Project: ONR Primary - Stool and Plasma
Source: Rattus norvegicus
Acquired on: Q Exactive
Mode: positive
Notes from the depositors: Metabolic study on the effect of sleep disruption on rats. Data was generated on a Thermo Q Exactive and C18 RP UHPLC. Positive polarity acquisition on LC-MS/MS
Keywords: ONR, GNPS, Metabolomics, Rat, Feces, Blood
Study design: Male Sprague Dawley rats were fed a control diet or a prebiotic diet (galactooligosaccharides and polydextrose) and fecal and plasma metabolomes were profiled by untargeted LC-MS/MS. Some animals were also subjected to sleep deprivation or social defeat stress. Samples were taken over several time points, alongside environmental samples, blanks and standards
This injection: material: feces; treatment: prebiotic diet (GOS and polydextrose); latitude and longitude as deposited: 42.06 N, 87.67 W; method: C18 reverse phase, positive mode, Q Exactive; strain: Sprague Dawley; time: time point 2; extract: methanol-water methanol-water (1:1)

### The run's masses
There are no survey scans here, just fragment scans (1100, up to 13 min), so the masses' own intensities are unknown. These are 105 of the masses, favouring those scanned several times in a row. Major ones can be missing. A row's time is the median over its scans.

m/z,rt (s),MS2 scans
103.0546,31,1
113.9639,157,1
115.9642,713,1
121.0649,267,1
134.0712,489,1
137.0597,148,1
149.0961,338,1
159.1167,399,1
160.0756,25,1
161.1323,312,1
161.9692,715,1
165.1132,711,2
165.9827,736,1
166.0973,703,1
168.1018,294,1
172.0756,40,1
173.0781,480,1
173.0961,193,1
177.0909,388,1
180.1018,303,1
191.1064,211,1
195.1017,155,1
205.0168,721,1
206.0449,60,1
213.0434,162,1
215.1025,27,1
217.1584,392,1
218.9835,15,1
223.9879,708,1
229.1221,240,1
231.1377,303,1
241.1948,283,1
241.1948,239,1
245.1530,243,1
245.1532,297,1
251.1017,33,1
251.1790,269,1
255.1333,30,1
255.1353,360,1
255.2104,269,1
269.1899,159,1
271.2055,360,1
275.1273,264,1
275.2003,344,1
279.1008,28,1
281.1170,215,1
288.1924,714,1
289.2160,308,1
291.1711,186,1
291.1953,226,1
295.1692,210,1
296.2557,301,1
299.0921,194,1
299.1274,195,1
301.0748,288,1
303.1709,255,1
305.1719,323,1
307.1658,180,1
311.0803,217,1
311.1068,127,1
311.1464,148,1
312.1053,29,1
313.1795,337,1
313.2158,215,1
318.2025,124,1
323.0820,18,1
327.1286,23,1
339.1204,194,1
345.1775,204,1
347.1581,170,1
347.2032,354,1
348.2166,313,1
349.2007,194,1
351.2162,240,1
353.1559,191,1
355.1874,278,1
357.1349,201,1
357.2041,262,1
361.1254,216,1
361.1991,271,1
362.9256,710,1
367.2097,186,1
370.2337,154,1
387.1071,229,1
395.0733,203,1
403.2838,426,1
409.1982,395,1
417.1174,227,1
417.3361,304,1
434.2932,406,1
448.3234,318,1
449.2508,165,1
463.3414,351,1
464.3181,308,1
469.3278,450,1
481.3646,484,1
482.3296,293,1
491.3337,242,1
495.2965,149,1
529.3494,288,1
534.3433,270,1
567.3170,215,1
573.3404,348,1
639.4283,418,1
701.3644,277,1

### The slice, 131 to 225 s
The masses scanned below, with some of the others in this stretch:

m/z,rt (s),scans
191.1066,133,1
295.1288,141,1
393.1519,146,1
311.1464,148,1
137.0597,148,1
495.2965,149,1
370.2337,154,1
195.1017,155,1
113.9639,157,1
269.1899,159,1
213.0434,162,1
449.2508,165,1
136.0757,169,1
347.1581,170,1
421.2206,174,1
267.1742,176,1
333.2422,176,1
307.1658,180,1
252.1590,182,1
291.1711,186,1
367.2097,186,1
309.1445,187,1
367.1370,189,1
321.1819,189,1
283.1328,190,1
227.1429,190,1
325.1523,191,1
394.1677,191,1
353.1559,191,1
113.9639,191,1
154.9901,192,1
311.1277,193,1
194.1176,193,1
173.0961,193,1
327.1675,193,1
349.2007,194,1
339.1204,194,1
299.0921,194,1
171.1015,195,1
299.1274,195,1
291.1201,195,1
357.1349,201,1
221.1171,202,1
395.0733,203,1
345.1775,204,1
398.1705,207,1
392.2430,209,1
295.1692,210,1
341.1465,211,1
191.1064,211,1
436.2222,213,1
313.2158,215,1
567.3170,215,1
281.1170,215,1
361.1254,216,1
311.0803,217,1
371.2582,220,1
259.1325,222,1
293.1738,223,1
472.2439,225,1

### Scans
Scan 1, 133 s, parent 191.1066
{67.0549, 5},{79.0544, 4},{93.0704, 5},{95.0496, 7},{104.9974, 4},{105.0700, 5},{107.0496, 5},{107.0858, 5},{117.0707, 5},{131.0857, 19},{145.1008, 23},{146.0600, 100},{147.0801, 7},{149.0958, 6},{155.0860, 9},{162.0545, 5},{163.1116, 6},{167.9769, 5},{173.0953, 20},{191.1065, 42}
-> Composition C12H15O2+; not identified further.

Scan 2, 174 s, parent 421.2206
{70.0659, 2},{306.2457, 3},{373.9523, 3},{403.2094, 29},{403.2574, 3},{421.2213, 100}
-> Losses from the precursor: H2O to 403.2094. Formula candidates: C21H34NaO7+, score 0.11.

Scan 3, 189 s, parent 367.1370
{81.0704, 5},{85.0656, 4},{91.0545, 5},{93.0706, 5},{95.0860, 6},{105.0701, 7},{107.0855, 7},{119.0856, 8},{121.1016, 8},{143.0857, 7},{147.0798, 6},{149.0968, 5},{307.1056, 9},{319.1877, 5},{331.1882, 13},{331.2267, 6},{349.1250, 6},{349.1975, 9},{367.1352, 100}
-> Ion formula probably C16H24NaO8+. A better scan would help confirm this. (p = 0.69).
Fragment ions:
- 367.1352 = precursor
- 349.1250 = C16H22NaO7+ loss of H2O
- 149.0968 = C10H13O+
- 147.0798 = C10H11O+
- 143.0857 = C11H11+
- 121.1016 = C9H13+
- 119.0856 = C9H11+
- 107.0855 = C8H11+
- 105.0701 = C8H9+
- 95.0860 = C7H11+
- 93.0706 = C7H9+
- 91.0545 = C7H7+
- 85.0656 = C5H9O+
- 81.0704 = C6H9+

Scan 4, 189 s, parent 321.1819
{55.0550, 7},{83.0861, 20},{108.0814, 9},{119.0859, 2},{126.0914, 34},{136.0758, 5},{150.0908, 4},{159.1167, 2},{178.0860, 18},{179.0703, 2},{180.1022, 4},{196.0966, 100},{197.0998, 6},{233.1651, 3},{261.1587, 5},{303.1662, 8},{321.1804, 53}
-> Ion formula probably C17H25N2O4+. (p = 0.81).
Fragment ions:
- 321.1804 = precursor
- 196.0966 = C10H14NO3+ loss of C7H11NO
- 178.0860 = C10H12NO2+ loss of C7H13NO2
- 150.0908 = C9H12NO+ loss of C8H13NO3
- 136.0758 = C8H10NO+ loss of C9H15NO3
- 126.0914 = C7H12NO+ loss of C10H13NO3
- 108.0814 = C7H10N+
- 83.0861 = C6H11+
- 55.0550 = C4H7+

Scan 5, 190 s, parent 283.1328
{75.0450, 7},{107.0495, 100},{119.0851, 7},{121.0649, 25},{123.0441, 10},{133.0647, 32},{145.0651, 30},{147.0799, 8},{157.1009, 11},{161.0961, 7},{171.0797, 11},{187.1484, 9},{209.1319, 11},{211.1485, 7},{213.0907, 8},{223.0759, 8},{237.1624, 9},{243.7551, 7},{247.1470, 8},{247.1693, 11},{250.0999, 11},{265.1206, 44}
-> Likely formula C18H18O3 ([M+H]+, ion C18H19O3+). (p = 0.73).
Ranked candidates for C18H18O3 [M+H]+:
- Oc1ccc(C2Cc3ccc(O)cc3C3COCC23)cc1 0.06
- Oc1ccc(C2Oc3ccc(O)cc3C3CCCC32)cc1 0.05
- none of these 0.89
Fragment ions:
- 250.0999 = C17H14O2+•
- 223.0759 = C15H11O2+ loss of C3H8O
- 213.0907 = C14H13O2+ loss of C4H6O
- 211.1485 = C16H19+ loss of C2O3
- 209.1319 = C16H17+ loss of C2H2O3
- 171.0797 = C12H11O+ loss of C6H8O2
- 161.0961 = C11H13O+ loss of C7H6O2
- 157.1009 = C12H13+ loss of C6H6O3
- 147.0799 = C10H11O+ loss of C8H8O2
- 145.0651 = C10H9O+ loss of C8H10O2
- 133.0647 = C9H9O+ loss of C9H10O2
- 123.0441 = C7H7O2+ loss of C11H12O
- 121.0649 = C8H9O+ loss of C10H10O2
- 119.0851 = C9H11+ loss of C9H8O3
- 107.0495 = C7H7O+ loss of C11H12O2
- 75.0450 = C3H7O2+

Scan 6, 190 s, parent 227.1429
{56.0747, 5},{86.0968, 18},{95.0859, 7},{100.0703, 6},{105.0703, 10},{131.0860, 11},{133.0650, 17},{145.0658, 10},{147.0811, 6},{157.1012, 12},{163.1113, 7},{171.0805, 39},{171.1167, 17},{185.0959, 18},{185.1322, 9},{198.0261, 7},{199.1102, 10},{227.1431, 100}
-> Losses from the precursor: C2H2O to 185.1322, C3H6 to 185.0959, C4H8 to 171.0805. By mass alone: 171.1167 C13H15+, 157.1012 C12H13+, 131.0860 C10H11+, 105.0703 C8H9+, 95.0859 C7H11+.

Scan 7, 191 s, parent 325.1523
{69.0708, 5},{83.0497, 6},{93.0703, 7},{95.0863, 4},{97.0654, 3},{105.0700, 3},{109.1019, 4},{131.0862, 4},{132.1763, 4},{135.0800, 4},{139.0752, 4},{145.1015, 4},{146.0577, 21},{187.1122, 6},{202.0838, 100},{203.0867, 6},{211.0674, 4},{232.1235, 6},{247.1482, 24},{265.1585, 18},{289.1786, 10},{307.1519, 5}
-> Ion formula probably C17H22N2NaO3+. A better scan would help confirm this. (p = 0.73).
Fragment ions:
- 202.0838 = C10H13NNaO2+ loss of C7H9NO
- 187.1122 = C13H15O+ loss of C4H7N2NaO2
- 146.0577 = C7H9NNaO+ loss of C10H13NO2
- 145.1015 = C11H13+ loss of C6H9N2NaO3
- 139.0752 = C8H11O2+ loss of C9H11N2NaO
- 109.1019 = C8H13+
- 93.0703 = C7H9+
- 83.0497 = C5H7O+
- 69.0708 = C5H9+

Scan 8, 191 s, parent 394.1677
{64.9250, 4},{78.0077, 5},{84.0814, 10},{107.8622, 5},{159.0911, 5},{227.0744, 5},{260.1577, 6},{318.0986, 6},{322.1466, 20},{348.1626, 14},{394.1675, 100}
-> Losses from the precursor: CH2O2 to 348.1626. By mass alone: 159.0911 C10H11N2+, 84.0814 C5H10N+. Often a marker: 159.0911 (tryptophan immonium), 84.0814 (lysine or pipecolate immonium); isomers are possible.

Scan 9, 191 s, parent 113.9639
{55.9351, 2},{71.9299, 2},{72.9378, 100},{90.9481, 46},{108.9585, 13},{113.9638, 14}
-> Probably not a sample metabolite as such: iron adduct ion, FeC2H4NO+. (p = 0.97)

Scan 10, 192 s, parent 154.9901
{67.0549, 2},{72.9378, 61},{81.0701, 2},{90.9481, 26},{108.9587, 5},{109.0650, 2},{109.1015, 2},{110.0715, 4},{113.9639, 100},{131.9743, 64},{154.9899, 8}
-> Likely inorganic or metal-containing ion. (p = 0.80)

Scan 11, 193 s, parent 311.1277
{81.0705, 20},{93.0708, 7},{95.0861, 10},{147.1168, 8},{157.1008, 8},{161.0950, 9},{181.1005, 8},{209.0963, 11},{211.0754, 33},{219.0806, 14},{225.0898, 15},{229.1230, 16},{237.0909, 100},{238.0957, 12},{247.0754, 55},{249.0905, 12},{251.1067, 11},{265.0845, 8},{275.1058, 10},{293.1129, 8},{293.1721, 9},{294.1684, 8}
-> Likely formula C19H18O4 ([M+H]+, ion C19H19O4+). (p = 0.82).
Ranked candidates for C19H18O4 [M+H]+:
- O=C1C=CCCc2ccc(O)c(c2)-c2cc(ccc2O)CC1O 0.17
- O=C1Cc2ccc(O)c(c2)-c2cc(ccc2O)CCCC2OC12 0.14
- O=C1C=CC(O)Cc2ccc(O)c(c2)-c2cc(ccc2O)CC1 0.12
- O=C1CCc2ccc(O)c(c2)-c2cc(ccc2O)CCC2OC12 0.10
- none of these 0.47
Fragment ions:
- 275.1058 = C19H15O2+ loss of 2 H2O
- 251.1067 = C17H15O2+ loss of C2H4O2
- 249.0905 = C17H13O2+ loss of C2H6O2
- 247.0754 = C17H11O2+
- 237.0909 = C16H13O2+ loss of C3H6O2
- 229.1230 = C15H17O2+ loss of C4H2O2
- 219.0806 = C16H11O+ loss of C3H8O3
- 211.0754 = C14H11O2+ loss of C5H8O2
- 209.0963 = C15H13O+ loss of C4H6O3
- 181.1005 = C14H13+ loss of C5H6O4
- 157.1008 = C12H13+ loss of C7H6O4
- 147.1168 = C11H15+ loss of C8H4O4
- 95.0861 = C7H11+
- 93.0708 = C7H9+
- 81.0705 = C6H9+

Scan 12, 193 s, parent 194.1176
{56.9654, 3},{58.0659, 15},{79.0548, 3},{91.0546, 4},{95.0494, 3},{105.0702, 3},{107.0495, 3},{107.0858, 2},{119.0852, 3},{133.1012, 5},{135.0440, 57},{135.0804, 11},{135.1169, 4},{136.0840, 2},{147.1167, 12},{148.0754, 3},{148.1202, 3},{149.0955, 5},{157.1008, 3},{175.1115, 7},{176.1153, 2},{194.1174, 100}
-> Composition C11H16NO2+; not identified further. A better scan would help confirm this. (p = 0.91).
Ranked candidates for C11H16NO2 [M]+:
- (4-carboxyphenyl)methyl-trimethylazanium, C[N+](C)(C)Cc1ccc(C(=O)O)cc1 0.17
- none of these 0.83
Fragment ions:
- 194.1174 = precursor
- 149.0955 = C10H13O+ loss of CH3NO
- 148.0754 = C9H10NO+ loss of C2H6O
- 135.1169 = C10H15+ loss of CHNO2
- 135.0804 = C9H11O+ loss of C2H5NO
- 135.0440 = C8H7O2+ loss of C3H9N
- 133.1012 = C10H13+ loss of CH3NO2
- 119.0852 = C9H11+ loss of C2H5NO2
- 107.0495 = C7H7O+ loss of C4H9NO
- 105.0702 = C8H9+ loss of C3H7NO2
- 95.0494 = C6H7O+ loss of C5H9NO
- 91.0546 = C7H7+ loss of C4H9NO2
- 79.0548 = C6H7+ loss of C5H9NO2
- 58.0659 = C3H8N+ loss of C8H8O2

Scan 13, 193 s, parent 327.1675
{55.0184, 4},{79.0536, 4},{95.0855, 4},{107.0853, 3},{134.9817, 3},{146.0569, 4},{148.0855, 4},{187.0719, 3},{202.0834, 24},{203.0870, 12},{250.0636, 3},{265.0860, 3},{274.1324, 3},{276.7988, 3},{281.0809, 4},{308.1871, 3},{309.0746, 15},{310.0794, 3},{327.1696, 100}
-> By mass alone: 107.0853 C8H11+, 95.0855 C7H11+, 55.0184 C3H3O+.

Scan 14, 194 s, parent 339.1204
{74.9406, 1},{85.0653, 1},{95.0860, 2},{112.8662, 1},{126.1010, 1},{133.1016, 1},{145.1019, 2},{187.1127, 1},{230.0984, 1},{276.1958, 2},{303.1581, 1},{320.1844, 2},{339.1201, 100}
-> Composition C18H20NaO5+; not identified further. Another ion of the same compound would help confirm this.

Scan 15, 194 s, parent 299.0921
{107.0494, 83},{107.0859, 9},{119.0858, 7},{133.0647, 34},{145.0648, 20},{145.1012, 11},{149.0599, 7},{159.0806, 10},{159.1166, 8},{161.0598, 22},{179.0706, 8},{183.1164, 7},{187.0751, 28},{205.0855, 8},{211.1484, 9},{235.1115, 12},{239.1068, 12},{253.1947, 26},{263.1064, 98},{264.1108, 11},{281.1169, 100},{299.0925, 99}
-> Probably not a sample metabolite as such: calcium adduct ion, CaC14H20O3Na+. (p = 0.54)

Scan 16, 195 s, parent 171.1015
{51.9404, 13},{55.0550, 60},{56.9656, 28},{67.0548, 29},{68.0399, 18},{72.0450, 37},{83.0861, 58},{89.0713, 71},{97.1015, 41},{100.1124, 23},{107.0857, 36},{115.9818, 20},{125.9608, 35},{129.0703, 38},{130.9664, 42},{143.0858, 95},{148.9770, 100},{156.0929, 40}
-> Composition C9H15O3+; not identified further. A better scan would help confirm this.

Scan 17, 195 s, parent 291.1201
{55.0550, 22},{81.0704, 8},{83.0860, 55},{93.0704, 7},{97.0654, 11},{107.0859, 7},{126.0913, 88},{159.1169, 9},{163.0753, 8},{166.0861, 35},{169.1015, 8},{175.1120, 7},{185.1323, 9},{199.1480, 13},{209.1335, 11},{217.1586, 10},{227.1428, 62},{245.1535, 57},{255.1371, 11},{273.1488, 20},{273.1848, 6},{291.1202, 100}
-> Ion formula probably C14H20NaO5+. A better scan would help confirm this.

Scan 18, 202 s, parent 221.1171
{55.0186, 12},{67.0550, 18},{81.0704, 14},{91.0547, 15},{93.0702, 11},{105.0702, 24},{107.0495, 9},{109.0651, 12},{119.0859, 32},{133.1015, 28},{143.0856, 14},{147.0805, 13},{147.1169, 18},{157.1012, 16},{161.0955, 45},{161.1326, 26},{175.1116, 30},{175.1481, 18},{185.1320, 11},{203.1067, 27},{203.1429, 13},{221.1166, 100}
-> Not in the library, but it fragments like Rupestonic acid (C=C(C(=O)O)C1CCC(C)C2CC(=O)C(C)=C2C1) offset by -28.0313 = -C2H4. (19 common, 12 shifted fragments) Likely C13H16O3, observed as [M+H]+. The link is tentative.
Fragment ions:
- 221.1166 = precursor
- 203.1067 = C13H15O2+ loss of H2O
- 175.1116 = C12H15O+ loss of CH2O2
- 161.0955 = C11H13O+ loss of C2H4O2
- 157.1012 = C12H13+ loss of CH2O2 + H2O
- 147.1169 = C11H15+ loss of C2H2O3
- 147.0805 = C10H11O+ loss of C3H6O2
- 143.0856 = C11H11+ loss of C2H6O3
- 133.1015 = C10H13+ loss of C3H4O3
- 119.0859 = C9H11+ loss of C4H6O3
- 109.0651 = C7H9O+ loss of C6H8O2
- 107.0495 = C7H7O+ loss of C6H10O2
- 105.0702 = C8H9+ loss of C5H8O3
- 93.0702 = C7H9+ loss of C6H8O3
- 91.0547 = C7H7+ loss of C6H10O3
- 81.0704 = C6H9+ loss of C7H8O3
- 67.0550 = C5H7+ loss of C8H10O3
- 55.0186 = C3H3O+ loss of C10H14O2

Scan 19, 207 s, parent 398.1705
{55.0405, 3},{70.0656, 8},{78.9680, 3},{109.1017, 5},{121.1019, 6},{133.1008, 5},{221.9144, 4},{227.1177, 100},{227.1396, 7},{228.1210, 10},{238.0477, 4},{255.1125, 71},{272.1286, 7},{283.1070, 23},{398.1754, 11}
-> Likely formula C21H23N3O5 ([M+H]+, ion C21H24N3O5+). (p = 0.92). Class: Carboxylic acids and derivatives.
Fragment ions:
- 398.1754 = precursor
- 283.1070 = C16H15N2O3+ loss of C5H9NO2
- 272.1286 = C16H18NO3+ loss of C5H6N2O2
- 255.1125 = C15H15N2O2+ loss of C6H9NO3
- 227.1396 = C11H19N2O3+ loss of C10H5NO2
- 227.1177 = C14H15N2O+ loss of C7H9NO4
- 133.1008 = C10H13+
- 121.1019 = C9H13+
- 109.1017 = C8H13+
- 70.0656 = C4H8N+

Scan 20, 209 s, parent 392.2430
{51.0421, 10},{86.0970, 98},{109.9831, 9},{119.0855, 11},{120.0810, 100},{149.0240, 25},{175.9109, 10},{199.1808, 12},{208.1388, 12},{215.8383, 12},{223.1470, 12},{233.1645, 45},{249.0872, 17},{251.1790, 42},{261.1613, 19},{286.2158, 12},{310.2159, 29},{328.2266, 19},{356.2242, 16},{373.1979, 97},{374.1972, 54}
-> Ion formula probably C22H34NO5+. (p = 0.69).
Fragment ions:
- 328.2266 = C21H30NO2+ loss of CH2O2 + H2O
- 310.2159 = C21H28NO+
- 286.2158 = C19H28NO+ loss of C3H6O4
- 251.1790 = C19H23+
- 149.0240 = C8H5O3+
- 120.0810 = C8H10N+
- 119.0855 = C9H11+
- 86.0970 = C5H12N+

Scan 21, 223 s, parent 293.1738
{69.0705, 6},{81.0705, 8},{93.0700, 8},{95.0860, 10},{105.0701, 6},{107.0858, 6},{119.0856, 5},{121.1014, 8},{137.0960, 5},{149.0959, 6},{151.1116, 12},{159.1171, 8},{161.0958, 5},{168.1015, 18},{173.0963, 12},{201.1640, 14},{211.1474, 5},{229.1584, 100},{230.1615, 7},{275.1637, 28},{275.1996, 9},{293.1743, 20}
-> Ion formula probably C17H25O4+. (p = 0.80).
Fragment ions:
- 293.1743 = precursor
- 275.1637 = C17H23O3+ loss of H2O
- 229.1584 = C16H21O+ loss of CH2O2 + H2O
- 211.1474 = C16H19+
- 201.1640 = C15H21+ loss of C2H4O4
- 173.0963 = C12H13O+ loss of C5H12O3
- 161.0958 = C11H13O+ loss of C6H12O3
- 159.1171 = C12H15+ loss of C5H10O4
- 151.1116 = C10H15O+ loss of C7H10O3
- 149.0959 = C10H13O+ loss of C7H12O3
- 137.0960 = C9H13O+ loss of C8H12O3
- 121.1014 = C9H13+ loss of C8H12O4
- 119.0856 = C9H11+ loss of C8H14O4
- 107.0858 = C8H11+ loss of C9H14O4
- 105.0701 = C8H9+ loss of C9H16O4
- 95.0860 = C7H11+ loss of C10H14O4
- 93.0700 = C7H9+
- 81.0705 = C6H9+
- 69.0705 = C5H9+

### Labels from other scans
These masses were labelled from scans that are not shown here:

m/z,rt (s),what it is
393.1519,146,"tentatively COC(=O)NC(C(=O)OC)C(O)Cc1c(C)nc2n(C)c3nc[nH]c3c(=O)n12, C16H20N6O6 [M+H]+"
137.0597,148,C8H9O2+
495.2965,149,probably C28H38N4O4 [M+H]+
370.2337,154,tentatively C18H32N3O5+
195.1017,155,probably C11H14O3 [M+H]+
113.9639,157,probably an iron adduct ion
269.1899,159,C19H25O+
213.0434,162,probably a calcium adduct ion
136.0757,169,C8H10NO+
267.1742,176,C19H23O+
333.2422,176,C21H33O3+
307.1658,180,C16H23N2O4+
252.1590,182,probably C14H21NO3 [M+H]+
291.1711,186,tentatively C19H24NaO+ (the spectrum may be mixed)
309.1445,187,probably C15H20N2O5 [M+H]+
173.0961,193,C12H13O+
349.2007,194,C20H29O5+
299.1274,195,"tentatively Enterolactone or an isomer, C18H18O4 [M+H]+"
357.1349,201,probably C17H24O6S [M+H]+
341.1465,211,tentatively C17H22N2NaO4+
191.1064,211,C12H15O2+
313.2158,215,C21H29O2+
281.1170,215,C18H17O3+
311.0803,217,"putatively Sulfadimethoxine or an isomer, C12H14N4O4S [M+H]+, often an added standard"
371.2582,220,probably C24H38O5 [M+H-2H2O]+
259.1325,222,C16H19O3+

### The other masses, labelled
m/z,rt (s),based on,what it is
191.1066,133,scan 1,probably C12H15O2+
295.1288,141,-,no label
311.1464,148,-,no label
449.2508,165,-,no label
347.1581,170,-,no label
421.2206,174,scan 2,no label
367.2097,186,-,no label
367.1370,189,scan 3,tentatively C16H24NaO8+
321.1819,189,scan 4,tentatively C17H25N2O4+
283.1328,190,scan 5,probably C18H18O3 [M+H]+
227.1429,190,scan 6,no label
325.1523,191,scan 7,tentatively C17H22N2NaO3+
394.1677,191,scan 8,no label
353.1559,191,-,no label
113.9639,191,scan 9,probably an iron adduct ion
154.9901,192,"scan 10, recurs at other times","probably an inorganic or metal-containing ion (perhaps background, or a peak's tail)"
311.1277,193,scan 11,probably C19H18O4 [M+H]+
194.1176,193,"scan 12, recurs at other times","probably C11H16NO2+ (perhaps background, or a peak's tail)"
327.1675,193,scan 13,no label
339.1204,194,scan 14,probably C18H20NaO5+
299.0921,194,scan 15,probably a calcium adduct ion
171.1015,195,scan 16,probably C9H15O3+
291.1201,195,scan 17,tentatively C14H20NaO5+
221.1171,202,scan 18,probably C13H16O3 [M+H]+
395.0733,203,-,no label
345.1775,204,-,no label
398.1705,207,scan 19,probably C21H23N3O5 [M+H]+
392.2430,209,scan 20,tentatively C22H34NO5+
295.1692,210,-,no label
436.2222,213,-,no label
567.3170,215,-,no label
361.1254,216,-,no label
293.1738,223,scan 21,tentatively C17H25O4+
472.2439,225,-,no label